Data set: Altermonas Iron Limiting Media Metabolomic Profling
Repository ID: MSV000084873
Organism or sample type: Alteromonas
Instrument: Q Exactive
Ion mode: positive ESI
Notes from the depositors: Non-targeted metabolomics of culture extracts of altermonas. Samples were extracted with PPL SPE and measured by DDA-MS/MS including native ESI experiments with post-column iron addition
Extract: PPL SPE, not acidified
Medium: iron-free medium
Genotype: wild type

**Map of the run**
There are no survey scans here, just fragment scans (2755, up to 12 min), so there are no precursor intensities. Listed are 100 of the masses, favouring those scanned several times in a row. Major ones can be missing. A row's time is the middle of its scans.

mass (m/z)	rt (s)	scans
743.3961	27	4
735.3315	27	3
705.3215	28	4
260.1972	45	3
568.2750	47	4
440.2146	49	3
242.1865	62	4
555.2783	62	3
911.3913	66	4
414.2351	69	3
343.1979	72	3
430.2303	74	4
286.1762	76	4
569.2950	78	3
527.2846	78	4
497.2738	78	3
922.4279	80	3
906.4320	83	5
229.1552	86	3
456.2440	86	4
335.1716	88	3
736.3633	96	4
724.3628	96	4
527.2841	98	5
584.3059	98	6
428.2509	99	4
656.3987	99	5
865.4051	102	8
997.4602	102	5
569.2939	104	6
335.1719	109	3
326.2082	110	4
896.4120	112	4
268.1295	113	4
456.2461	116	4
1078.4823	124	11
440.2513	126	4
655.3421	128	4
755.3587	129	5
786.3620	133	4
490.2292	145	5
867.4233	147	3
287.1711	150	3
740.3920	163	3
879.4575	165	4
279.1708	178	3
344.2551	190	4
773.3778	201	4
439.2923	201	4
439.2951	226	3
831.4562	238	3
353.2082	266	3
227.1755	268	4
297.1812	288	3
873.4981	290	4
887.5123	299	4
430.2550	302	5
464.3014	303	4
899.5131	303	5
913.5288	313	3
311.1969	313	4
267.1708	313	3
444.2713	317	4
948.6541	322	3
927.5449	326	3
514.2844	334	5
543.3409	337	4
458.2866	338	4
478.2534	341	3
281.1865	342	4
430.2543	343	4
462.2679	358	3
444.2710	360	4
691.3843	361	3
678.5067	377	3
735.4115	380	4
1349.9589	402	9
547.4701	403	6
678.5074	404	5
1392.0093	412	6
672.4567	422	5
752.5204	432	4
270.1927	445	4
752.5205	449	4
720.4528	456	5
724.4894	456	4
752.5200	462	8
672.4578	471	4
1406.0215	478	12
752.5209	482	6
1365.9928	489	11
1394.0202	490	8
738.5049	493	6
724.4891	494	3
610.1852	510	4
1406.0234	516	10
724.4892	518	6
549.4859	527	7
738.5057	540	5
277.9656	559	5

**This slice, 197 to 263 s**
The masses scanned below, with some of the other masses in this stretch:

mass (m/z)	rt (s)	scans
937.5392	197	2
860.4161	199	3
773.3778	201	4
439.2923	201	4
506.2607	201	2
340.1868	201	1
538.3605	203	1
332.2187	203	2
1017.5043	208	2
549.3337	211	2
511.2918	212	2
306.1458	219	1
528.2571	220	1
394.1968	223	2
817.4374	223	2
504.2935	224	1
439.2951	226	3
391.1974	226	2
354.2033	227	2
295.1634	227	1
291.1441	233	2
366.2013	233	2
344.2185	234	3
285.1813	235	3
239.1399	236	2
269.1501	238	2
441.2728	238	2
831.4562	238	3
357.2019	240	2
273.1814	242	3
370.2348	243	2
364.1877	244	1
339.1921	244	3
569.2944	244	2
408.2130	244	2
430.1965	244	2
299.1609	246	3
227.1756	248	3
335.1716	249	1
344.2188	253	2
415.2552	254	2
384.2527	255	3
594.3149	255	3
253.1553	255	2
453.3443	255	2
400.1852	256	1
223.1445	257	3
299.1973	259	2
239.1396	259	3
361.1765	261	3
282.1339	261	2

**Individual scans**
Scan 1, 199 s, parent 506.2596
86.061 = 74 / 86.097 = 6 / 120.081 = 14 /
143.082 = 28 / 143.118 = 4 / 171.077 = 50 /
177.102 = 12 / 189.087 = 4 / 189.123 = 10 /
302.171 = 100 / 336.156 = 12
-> Likely formula C24H35N5O7 ([M+H]+, ion C24H36N5O7+). Class: Carboxylic acids and derivatives.
Fragment ions:
m/z 86.061 C4H8NO+
m/z 86.097 C5H12N+
m/z 120.081 C8H10N+
m/z 143.082 C6H11N2O2+
m/z 171.077 C7H11N2O3+
m/z 177.102 C10H13N2O+
m/z 189.087 C7H13N2O4+
m/z 189.123 C8H17N2O3+
m/z 302.171 C13H24N3O5+
m/z 336.156 C16H22N3O5+
Ranked candidates for C24H35N5O7 [M+H]+:
CC(C)CC(NC(=O)CN)C(=O)N1CC(O)CC1C(=O)NCC(=O)NC(Cc1ccccc1)C(=O)O (in silico) 0.07
CCC(C)C(NC(=O)CN)C(=O)N1CC(O)CC1C(=O)NCC(=O)NC(Cc1ccccc1)C(=O)O (in silico) 0.03
other 0.90

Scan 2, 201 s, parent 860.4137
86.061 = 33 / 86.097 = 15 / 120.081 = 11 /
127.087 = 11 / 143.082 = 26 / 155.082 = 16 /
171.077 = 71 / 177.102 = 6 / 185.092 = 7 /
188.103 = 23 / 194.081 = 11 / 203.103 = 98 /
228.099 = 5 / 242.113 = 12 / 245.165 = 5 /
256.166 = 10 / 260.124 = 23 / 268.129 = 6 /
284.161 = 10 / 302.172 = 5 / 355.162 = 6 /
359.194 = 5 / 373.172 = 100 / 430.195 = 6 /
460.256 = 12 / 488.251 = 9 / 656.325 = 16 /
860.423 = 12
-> Likely formula C39H57N9O13 ([M+H]+, ion C39H58N9O13+).
Fragment ions:
m/z 86.061 C4H8NO+
m/z 86.097 C5H12N+
m/z 120.081 C8H10N+
m/z 127.087 C6H11N2O+
m/z 143.082 C6H11N2O2+
m/z 155.082 C7H11N2O2+
m/z 171.077 C7H11N2O3+
m/z 177.102 C10H13N2O+
m/z 185.092 C8H13N2O3+
m/z 188.103 C7H14N3O3+
m/z 194.081 C10H12NO3+
m/z 203.103 C8H15N2O4+
m/z 228.099 C9H14N3O4+
m/z 242.113 C10H16N3O4+
m/z 245.165 C15H21N2O+
m/z 256.166 C12H22N3O3+
m/z 260.124 C10H18N3O5+
m/z 268.129 C12H18N3O4+
m/z 284.161 C13H22N3O4+
m/z 656.325 C28H46N7O11+
m/z 860.423 C39H58N9O13+ (precursor)

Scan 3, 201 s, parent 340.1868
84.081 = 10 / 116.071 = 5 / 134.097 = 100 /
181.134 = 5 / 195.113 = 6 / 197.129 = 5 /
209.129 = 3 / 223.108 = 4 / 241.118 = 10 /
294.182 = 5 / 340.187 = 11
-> Best formula C16H25N3O5 as [M+H]+; not identified further.
Fragment ions:
m/z 84.081 C5H10N+
m/z 116.071 C5H10NO2+
m/z 134.097 C9H12N+
m/z 181.134 C10H17N2O+
m/z 195.113 C10H15N2O2+
m/z 197.129 C10H17N2O2+
m/z 223.108 C11H15N2O3+
m/z 241.118 C11H17N2O4+ (loss of C5H9NO)
m/z 294.182 C15H24N3O3+ (loss of CH2O2)
m/z 340.187 C16H26N3O5+ (precursor)

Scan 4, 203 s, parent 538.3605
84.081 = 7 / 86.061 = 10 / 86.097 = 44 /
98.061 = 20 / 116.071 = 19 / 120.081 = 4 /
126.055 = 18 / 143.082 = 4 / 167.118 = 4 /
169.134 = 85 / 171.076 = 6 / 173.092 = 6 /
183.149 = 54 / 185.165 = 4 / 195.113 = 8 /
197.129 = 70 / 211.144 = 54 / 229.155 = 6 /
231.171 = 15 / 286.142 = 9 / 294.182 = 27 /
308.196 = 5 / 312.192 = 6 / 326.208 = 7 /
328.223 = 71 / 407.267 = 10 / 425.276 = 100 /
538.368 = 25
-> Likely formula C27H47N5O6 ([M+H]+, ion C27H48N5O6+). Class: Polypeptides.
Fragment ions:
m/z 84.081 C5H10N+
m/z 86.061 C4H8NO+
m/z 86.097 C5H12N+
m/z 98.061 C5H8NO+
m/z 116.071 C5H10NO2+
m/z 126.055 C6H8NO2+
m/z 143.082 C6H11N2O2+
m/z 169.134 C9H17N2O+
m/z 171.076 C7H11N2O3+
m/z 173.092 C7H13N2O3+
m/z 183.149 C10H19N2O+
m/z 195.113 C10H15N2O2+
m/z 197.129 C10H17N2O2+
m/z 211.144 C11H19N2O2+
m/z 229.155 C11H21N2O3+
m/z 231.171 C11H23N2O3+
m/z 294.182 C15H24N3O3+
m/z 308.196 C16H26N3O3+
m/z 312.192 C15H26N3O4+
m/z 326.208 C16H28N3O4+
m/z 328.223 C16H30N3O4+
m/z 425.276 C21H37N4O5+

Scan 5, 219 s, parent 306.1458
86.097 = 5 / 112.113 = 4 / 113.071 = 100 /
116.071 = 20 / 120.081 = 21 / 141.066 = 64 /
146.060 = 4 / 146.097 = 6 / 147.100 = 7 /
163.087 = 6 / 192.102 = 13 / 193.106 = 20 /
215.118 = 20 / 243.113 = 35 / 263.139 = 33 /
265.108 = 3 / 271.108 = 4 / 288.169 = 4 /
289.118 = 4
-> Likely formula C15H19N3O4 ([M+H]+, ion C15H20N3O4+).
Fragment ions:
m/z 86.097 C5H12N+
m/z 113.071 C5H9N2O+
m/z 116.071 C5H10NO2+
m/z 120.081 C8H10N+
m/z 141.066 C6H9N2O2+
m/z 146.060 C9H8NO+
m/z 146.097 C10H12N+
m/z 163.087 C9H11N2O+
m/z 192.102 C11H14NO2+
m/z 215.118 C13H15N2O+ (loss of C2H5NO3)
m/z 243.113 C14H15N2O2+ (loss of CH5NO2)
m/z 263.139 C14H19N2O3+ (loss of HNCO)
m/z 271.108 C15H15N2O3+ (loss of H2O + NH3)
m/z 289.118 C15H17N2O4+ (loss of NH3)
Ranked candidates for C15H19N3O4 [M+H]+:
NC(=O)N1CCCC1C(=O)NC(Cc1ccccc1)C(=O)O (in silico) 0.05
NC(=O)NC(Cc1ccccc1)C(=O)N1CCCC1C(=O)O (in silico) 0.05
other 0.90

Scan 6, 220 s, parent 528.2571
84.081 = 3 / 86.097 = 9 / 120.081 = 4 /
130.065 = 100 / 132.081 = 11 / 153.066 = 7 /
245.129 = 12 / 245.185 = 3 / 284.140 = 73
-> Low-mass fragments fit 153.066 C7H9N2O2+, 132.081 C9H10N+, 130.065 C9H8N+, 86.097 C5H12N+. Commonly read as 130.065 (indole methylene), though other structures fit. No confident formula. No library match.

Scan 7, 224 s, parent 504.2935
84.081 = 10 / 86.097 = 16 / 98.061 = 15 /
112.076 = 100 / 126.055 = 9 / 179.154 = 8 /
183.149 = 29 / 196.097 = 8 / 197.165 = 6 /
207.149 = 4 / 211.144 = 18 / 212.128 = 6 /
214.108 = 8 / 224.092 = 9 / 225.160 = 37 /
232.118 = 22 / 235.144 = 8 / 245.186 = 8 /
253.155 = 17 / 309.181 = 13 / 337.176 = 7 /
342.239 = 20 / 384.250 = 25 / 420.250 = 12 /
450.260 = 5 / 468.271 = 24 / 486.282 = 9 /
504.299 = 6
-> Likely formula C23H41N3O9 ([M+H]+, ion C23H42N3O9+).
Fragment ions:
m/z 84.081 C5H10N+
m/z 86.097 C5H12N+
m/z 98.061 C5H8NO+
m/z 112.076 C6H10NO+
m/z 126.055 C6H8NO2+
m/z 179.154 C11H19N2+
m/z 183.149 C10H19N2O+
m/z 196.097 C10H14NO3+
m/z 197.165 C11H21N2O+
m/z 207.149 C12H19N2O+
m/z 211.144 C11H19N2O2+
m/z 212.128 C11H18NO3+
m/z 214.108 C10H16NO4+
m/z 224.092 C11H14NO4+
m/z 225.160 C12H21N2O2+
m/z 232.118 C10H18NO5+
m/z 235.144 C13H19N2O2+
m/z 245.186 C12H25N2O3+
m/z 253.155 C13H21N2O3+
m/z 309.181 C16H25N2O4+
m/z 342.239 C17H32N3O4+
m/z 384.250 C19H34N3O5+
m/z 420.250 C22H34N3O5+
m/z 450.260 C23H36N3O6+ (loss of 3 H2O)
m/z 468.271 C23H38N3O7+ (loss of 2 H2O)
m/z 486.282 C23H40N3O8+ (loss of H2O)

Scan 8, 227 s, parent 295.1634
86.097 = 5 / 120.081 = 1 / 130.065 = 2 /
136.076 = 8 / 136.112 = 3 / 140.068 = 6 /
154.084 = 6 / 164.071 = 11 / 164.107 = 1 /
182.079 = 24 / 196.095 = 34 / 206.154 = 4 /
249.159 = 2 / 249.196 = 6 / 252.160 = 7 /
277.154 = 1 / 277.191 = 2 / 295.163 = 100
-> Likely formula C13H24N2O4 ([M+Na]+, ion C13H24N2NaO4+). Class: Carboxylic acids and derivatives.
Fragment ions:
m/z 86.097 C5H12N+
m/z 130.065 C9H8N+
m/z 136.076 C8H10NO+
m/z 136.112 C9H14N+
m/z 140.068 C5H11NNaO2+
m/z 154.084 C6H13NNaO2+
m/z 164.107 C10H14NO+
m/z 182.079 C7H13NNaO3+
m/z 196.095 C8H15NNaO3+ (loss of C5H9NO)
m/z 206.154 C13H20NO+
m/z 295.163 C13H24N2NaO4+ (precursor)

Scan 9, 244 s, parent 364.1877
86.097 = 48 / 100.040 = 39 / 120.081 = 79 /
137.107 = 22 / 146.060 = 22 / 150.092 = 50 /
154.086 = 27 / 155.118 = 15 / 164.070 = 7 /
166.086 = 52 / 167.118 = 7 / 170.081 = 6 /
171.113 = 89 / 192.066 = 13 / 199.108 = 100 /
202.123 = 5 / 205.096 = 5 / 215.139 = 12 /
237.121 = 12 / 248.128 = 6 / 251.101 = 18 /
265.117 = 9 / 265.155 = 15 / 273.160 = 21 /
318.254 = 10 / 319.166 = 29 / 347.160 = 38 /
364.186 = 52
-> Level 4: C18H25N3O5 | [M+H]+.
Fragment ions:
m/z 86.097 C5H12N+
m/z 100.040 C4H6NO2+
m/z 120.081 C8H10N+
m/z 137.107 C8H13N2+
m/z 146.060 C9H8NO+
m/z 150.092 C9H12NO+
m/z 154.086 C8H12NO2+
m/z 155.118 C8H15N2O+
m/z 164.070 C9H10NO2+
m/z 166.086 C9H12NO2+
m/z 167.118 C9H15N2O+
m/z 170.081 C8H12NO3+
m/z 171.113 C8H15N2O2+
m/z 192.066 C10H10NO3+
m/z 199.108 C9H15N2O3+
m/z 202.123 C13H16NO+
m/z 215.139 C10H19N2O3+
m/z 248.128 C14H18NO3+
m/z 265.155 C14H21N2O3+ (loss of C4H5NO2)
m/z 273.160 C16H21N2O2+ (loss of C2H5NO3)
m/z 319.166 C17H23N2O4+ (loss of CH3NO)
m/z 347.160 C18H23N2O5+ (loss of NH3)
m/z 364.186 C18H26N3O5+ (precursor)

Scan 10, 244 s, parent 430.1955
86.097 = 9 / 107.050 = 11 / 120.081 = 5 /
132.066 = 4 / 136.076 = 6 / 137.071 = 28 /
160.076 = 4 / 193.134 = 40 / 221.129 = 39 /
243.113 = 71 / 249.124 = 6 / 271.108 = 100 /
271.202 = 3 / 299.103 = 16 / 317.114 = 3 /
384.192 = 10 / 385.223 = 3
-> Likely formula C20H29N3O6 ([M+Na]+, ion C20H29N3NaO6+). Class: Carboxylic acids and derivatives. This ion alone may not settle the call.
Fragment ions:
m/z 86.097 C5H12N+
m/z 107.050 C7H7O+
m/z 120.081 C8H10N+
m/z 132.066 C5H10NO3+
m/z 136.076 C8H10NO+
m/z 137.071 C7H9N2O+
m/z 160.076 C10H10NO+
m/z 193.134 C11H17N2O+
m/z 221.129 C12H17N2O2+
m/z 243.113 C14H15N2O2+
m/z 249.124 C13H17N2O3+
m/z 271.108 C15H15N2O3+

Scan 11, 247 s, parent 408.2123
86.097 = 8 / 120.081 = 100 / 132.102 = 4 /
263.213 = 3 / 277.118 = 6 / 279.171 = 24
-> Elutes with scan 10, and together they fit one molecule, C20H29N3O6, as [M+Na]+ there and [M+H]+ here. The ion is then C20H30N3O6+.
Fragment ions:
m/z 86.097 C5H12N+
m/z 120.081 C8H10N+
m/z 277.118 C14H17N2O4+
m/z 279.171 C15H23N2O3+

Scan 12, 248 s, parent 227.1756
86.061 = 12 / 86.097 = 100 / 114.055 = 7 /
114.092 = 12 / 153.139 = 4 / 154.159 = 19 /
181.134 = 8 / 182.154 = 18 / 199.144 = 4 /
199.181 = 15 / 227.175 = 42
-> Ion formula C12H23N2O2+; adduct and structure open. Class: Carboxylic acids and derivatives.
Fragment ions:
m/z 86.061 C4H8NO+
m/z 86.097 C5H12N+
m/z 114.055 C5H8NO2+
m/z 114.092 C6H12NO+
m/z 153.139 C9H17N2+ (loss of C3H6O2)
m/z 154.159 C10H20N+ (loss of C2H3NO2)
m/z 181.134 C10H17N2O+ (loss of C2H6O)
m/z 182.154 C11H20NO+ (loss of CH3NO)
m/z 199.181 C11H23N2O+ (loss of CO)
m/z 227.175 C12H23N2O2+ (precursor)

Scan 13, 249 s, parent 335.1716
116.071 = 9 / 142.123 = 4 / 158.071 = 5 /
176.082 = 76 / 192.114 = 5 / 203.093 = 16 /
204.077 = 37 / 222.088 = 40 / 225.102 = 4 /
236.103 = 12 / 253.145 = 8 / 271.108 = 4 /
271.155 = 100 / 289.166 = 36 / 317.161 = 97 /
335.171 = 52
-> Ion C16H23N4O4+; neutral C16H22N4O4, RDBE 8; structure open.
Fragment ions:
m/z 116.071 C5H10NO2+
m/z 158.071 C9H8N3+
m/z 176.082 C9H10N3O+
m/z 192.114 C10H14N3O+
m/z 203.093 C10H11N4O+
m/z 204.077 C10H10N3O2+
m/z 222.088 C10H12N3O3+
m/z 236.103 C11H14N3O3+ (loss of C5H9NO)
m/z 271.108 C15H15N2O3+
m/z 271.155 C15H19N4O+ (loss of CH2O2 + H2O)
m/z 289.166 C15H21N4O2+ (loss of CH2O2)
m/z 317.161 C16H21N4O3+ (loss of H2O)
m/z 335.171 C16H23N4O4+ (precursor)

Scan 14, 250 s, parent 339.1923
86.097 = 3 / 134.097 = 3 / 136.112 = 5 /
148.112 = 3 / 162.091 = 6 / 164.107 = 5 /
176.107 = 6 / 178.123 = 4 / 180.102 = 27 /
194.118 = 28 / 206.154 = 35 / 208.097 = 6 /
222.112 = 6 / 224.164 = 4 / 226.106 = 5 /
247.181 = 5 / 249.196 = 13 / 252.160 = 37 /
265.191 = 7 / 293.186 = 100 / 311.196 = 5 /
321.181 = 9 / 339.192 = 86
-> Likely formula C17H26N2O5 ([M+H]+, ion C17H27N2O5+). Class: Carboxylic acids and derivatives.
Fragment ions:
m/z 136.112 C9H14N+
m/z 162.091 C10H12NO+
m/z 164.107 C10H14NO+
m/z 176.107 C11H14NO+
m/z 178.123 C11H16NO+
m/z 180.102 C10H14NO2+
m/z 194.118 C11H16NO2+
m/z 206.154 C13H20NO+
m/z 208.097 C11H14NO3+
m/z 222.112 C12H16NO3+
m/z 224.164 C13H22NO2+
m/z 247.181 C15H23N2O+ (loss of C2H4O4)
m/z 249.196 C15H25N2O+ (loss of C2H2O4)
m/z 252.160 C14H22NO3+ (loss of C3H5NO2)
m/z 265.191 C15H25N2O2+ (loss of C2H2O3)
m/z 293.186 C16H25N2O3+ (loss of CH2O2)
m/z 311.196 C16H27N2O4+ (loss of CO)
m/z 321.181 C17H25N2O4+ (loss of H2O)
m/z 339.192 C17H27N2O5+ (precursor)

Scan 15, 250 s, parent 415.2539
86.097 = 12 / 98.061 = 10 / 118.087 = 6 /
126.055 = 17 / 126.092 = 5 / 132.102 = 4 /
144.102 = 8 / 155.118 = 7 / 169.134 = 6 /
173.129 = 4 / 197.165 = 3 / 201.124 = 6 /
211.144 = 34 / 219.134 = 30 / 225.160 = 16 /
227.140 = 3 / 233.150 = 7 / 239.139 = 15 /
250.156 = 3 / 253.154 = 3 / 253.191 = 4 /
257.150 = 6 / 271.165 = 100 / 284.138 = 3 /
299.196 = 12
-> Low-mass fragments fit 169.134 C9H17N2O+, 155.118 C8H15N2O+, 144.102 C7H14NO2+, 126.055 C6H8NO2+, 118.087 C5H12NO2+, 98.061 C5H8NO+, 86.097 C5H12N+. No confident formula. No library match.

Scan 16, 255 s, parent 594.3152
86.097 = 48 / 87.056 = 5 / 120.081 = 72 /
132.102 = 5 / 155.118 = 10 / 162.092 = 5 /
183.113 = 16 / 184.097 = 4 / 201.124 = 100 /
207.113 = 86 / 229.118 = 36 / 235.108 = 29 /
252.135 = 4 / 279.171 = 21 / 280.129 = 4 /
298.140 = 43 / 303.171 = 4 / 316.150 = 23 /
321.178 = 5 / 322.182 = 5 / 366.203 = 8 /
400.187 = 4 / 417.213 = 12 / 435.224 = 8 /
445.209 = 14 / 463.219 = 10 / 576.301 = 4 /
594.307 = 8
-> Likely formula C28H43N5O9 ([M+H]+, ion C28H44N5O9+). Class: Polypeptides.
Fragment ions:
m/z 86.097 C5H12N+
m/z 87.056 C3H7N2O+
m/z 120.081 C8H10N+
m/z 132.102 C6H14NO2+
m/z 155.118 C8H15N2O+
m/z 162.092 C10H12NO+
m/z 183.113 C9H15N2O2+
m/z 184.097 C9H14NO3+
m/z 201.124 C9H17N2O3+
m/z 207.113 C11H15N2O2+
m/z 229.118 C10H17N2O4+
m/z 235.108 C12H15N2O3+
m/z 279.171 C15H23N2O3+
m/z 280.129 C13H18N3O4+
m/z 298.140 C13H20N3O5+
m/z 303.171 C17H23N2O3+
m/z 316.150 C13H22N3O6+
m/z 321.178 C12H25N4O6+
m/z 322.182 C21H24NO2+
m/z 366.203 C18H28N3O5+
m/z 400.187 C21H26N3O5+
m/z 435.224 C21H31N4O6+
m/z 445.209 C22H29N4O6+
m/z 463.219 C22H31N4O7+
m/z 594.307 C28H44N5O9+ (precursor)

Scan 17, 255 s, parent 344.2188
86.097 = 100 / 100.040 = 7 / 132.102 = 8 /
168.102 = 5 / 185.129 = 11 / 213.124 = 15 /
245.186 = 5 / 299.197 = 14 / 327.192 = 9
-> Likely formula C16H29N3O5 ([M+H]+, ion C16H30N3O5+). Class: Carboxylic acids and derivatives.
Fragment ions:
m/z 86.097 C5H12N+
m/z 100.040 C4H6NO2+
m/z 132.102 C6H14NO2+
m/z 168.102 C9H14NO2+
m/z 185.129 C9H17N2O2+
m/z 213.124 C10H17N2O3+
m/z 245.186 C12H25N2O3+ (loss of C4H5NO2)
m/z 299.197 C15H27N2O4+ (loss of CH3NO)
m/z 327.192 C16H27N2O5+ (loss of NH3)

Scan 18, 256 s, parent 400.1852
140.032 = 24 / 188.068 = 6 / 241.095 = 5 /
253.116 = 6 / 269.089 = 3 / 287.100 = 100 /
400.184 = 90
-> Likely formula C19H27N3O5 ([M+Na]+, ion C19H27N3NaO5+).
Fragment ions:
m/z 140.032 C4H7NNaO3+
m/z 188.068 C9H11NNaO2+
m/z 241.095 C12H14N2NaO2+
m/z 253.116 C10H18N2NaO4+
m/z 287.100 C13H16N2NaO4+
m/z 400.184 C19H27N3NaO5+ (precursor)

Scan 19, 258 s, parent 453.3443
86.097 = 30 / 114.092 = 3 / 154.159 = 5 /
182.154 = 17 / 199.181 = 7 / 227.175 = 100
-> Ion formula C24H45N4O4+; adduct and structure open. Class: Carboxylic acids and derivatives.
Fragment ions:
m/z 86.097 C5H12N+
m/z 154.159 C10H20N+
m/z 182.154 C11H20NO+
m/z 199.181 C11H23N2O+
m/z 227.175 C12H23N2O2+

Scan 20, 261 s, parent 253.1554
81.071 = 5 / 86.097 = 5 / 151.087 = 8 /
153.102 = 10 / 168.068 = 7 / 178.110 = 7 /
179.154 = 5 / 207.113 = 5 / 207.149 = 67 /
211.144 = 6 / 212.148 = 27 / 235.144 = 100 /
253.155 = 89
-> Ion formula C13H21N2O3+; adduct and structure open.
Fragment ions:
m/z 81.071 C6H9+
m/z 86.097 C5H12N+
m/z 151.087 C8H11N2O+
m/z 153.102 C8H13N2O+
m/z 179.154 C11H19N2+ (loss of C2H2O3)
m/z 207.113 C11H15N2O2+ (loss of C2H6O)
m/z 207.149 C12H19N2O+ (loss of CH2O2)
m/z 211.144 C11H19N2O2+ (loss of C2H2O)
m/z 235.144 C13H19N2O2+ (loss of H2O)
m/z 253.155 C13H21N2O3+ (precursor)

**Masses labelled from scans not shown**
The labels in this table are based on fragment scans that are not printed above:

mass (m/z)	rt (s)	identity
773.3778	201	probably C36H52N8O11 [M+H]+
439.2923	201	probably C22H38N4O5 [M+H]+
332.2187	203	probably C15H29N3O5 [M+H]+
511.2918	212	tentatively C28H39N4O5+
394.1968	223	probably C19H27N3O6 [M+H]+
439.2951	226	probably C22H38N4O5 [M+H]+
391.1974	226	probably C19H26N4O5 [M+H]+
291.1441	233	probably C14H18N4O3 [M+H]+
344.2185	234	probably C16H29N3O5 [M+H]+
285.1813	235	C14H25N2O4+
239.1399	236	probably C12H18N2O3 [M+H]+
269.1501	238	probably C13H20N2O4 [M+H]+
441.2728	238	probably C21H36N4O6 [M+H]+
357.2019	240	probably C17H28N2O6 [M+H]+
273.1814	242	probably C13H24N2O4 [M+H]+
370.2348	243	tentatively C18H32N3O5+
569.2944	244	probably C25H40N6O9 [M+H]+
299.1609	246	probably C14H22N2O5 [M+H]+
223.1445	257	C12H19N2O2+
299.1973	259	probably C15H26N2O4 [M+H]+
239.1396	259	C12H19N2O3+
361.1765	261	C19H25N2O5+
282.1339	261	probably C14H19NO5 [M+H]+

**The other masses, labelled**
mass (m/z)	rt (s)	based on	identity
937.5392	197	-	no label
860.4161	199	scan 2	probably C39H57N9O13 [M+H]+
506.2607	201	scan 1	probably C24H35N5O7 [M+H]+
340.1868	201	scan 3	probably C16H25N3O5 [M+H]+
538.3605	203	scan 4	probably C27H47N5O6 [M+H]+
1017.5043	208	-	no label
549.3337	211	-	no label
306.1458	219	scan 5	probably C15H19N3O4 [M+H]+
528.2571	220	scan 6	no label
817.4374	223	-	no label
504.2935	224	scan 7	probably C23H41N3O9 [M+H]+
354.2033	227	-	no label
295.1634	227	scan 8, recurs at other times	probably C13H24N2O4 [M+Na]+ (perhaps background, or a peak's tail)
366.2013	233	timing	probably [M+Na]+ of the molecule that gives 344.2185 (C16H29N3O5)
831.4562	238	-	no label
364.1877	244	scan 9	probably C18H25N3O5 [M+H]+
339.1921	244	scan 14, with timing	probably [M+H-H2O]+ of the molecule that gives 357.2019 (C17H28N2O6)
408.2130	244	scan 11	probably C20H29N3O6 [M+H]+
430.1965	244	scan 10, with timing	probably [M+Na]+ of the molecule that gives 408.2130 (C20H29N3O6)
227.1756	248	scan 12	C12H23N2O2+
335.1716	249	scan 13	C16H23N4O4+
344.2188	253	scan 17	probably C16H29N3O5 [M+H]+
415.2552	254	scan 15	no label
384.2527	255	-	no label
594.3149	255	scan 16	probably C28H43N5O9 [M+H]+
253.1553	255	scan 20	C13H21N2O3+
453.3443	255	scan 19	C24H45N4O4+
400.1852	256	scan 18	probably C19H27N3O5 [M+Na]+

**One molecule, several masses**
- At 234 s, 2 masses probably come from one molecule, C16H29N3O5: 344.2185 [M+H]+ and 366.2013 [M+Na]+.
- At 240 s, 2 masses probably come from one molecule, C17H28N2O6: 357.2019 [M+H]+ and 339.1921 [M+H-H2O]+.
- At 244 s, 2 masses probably come from one molecule, C20H29N3O6: 408.2130 [M+H]+ and 430.1965 [M+Na]+.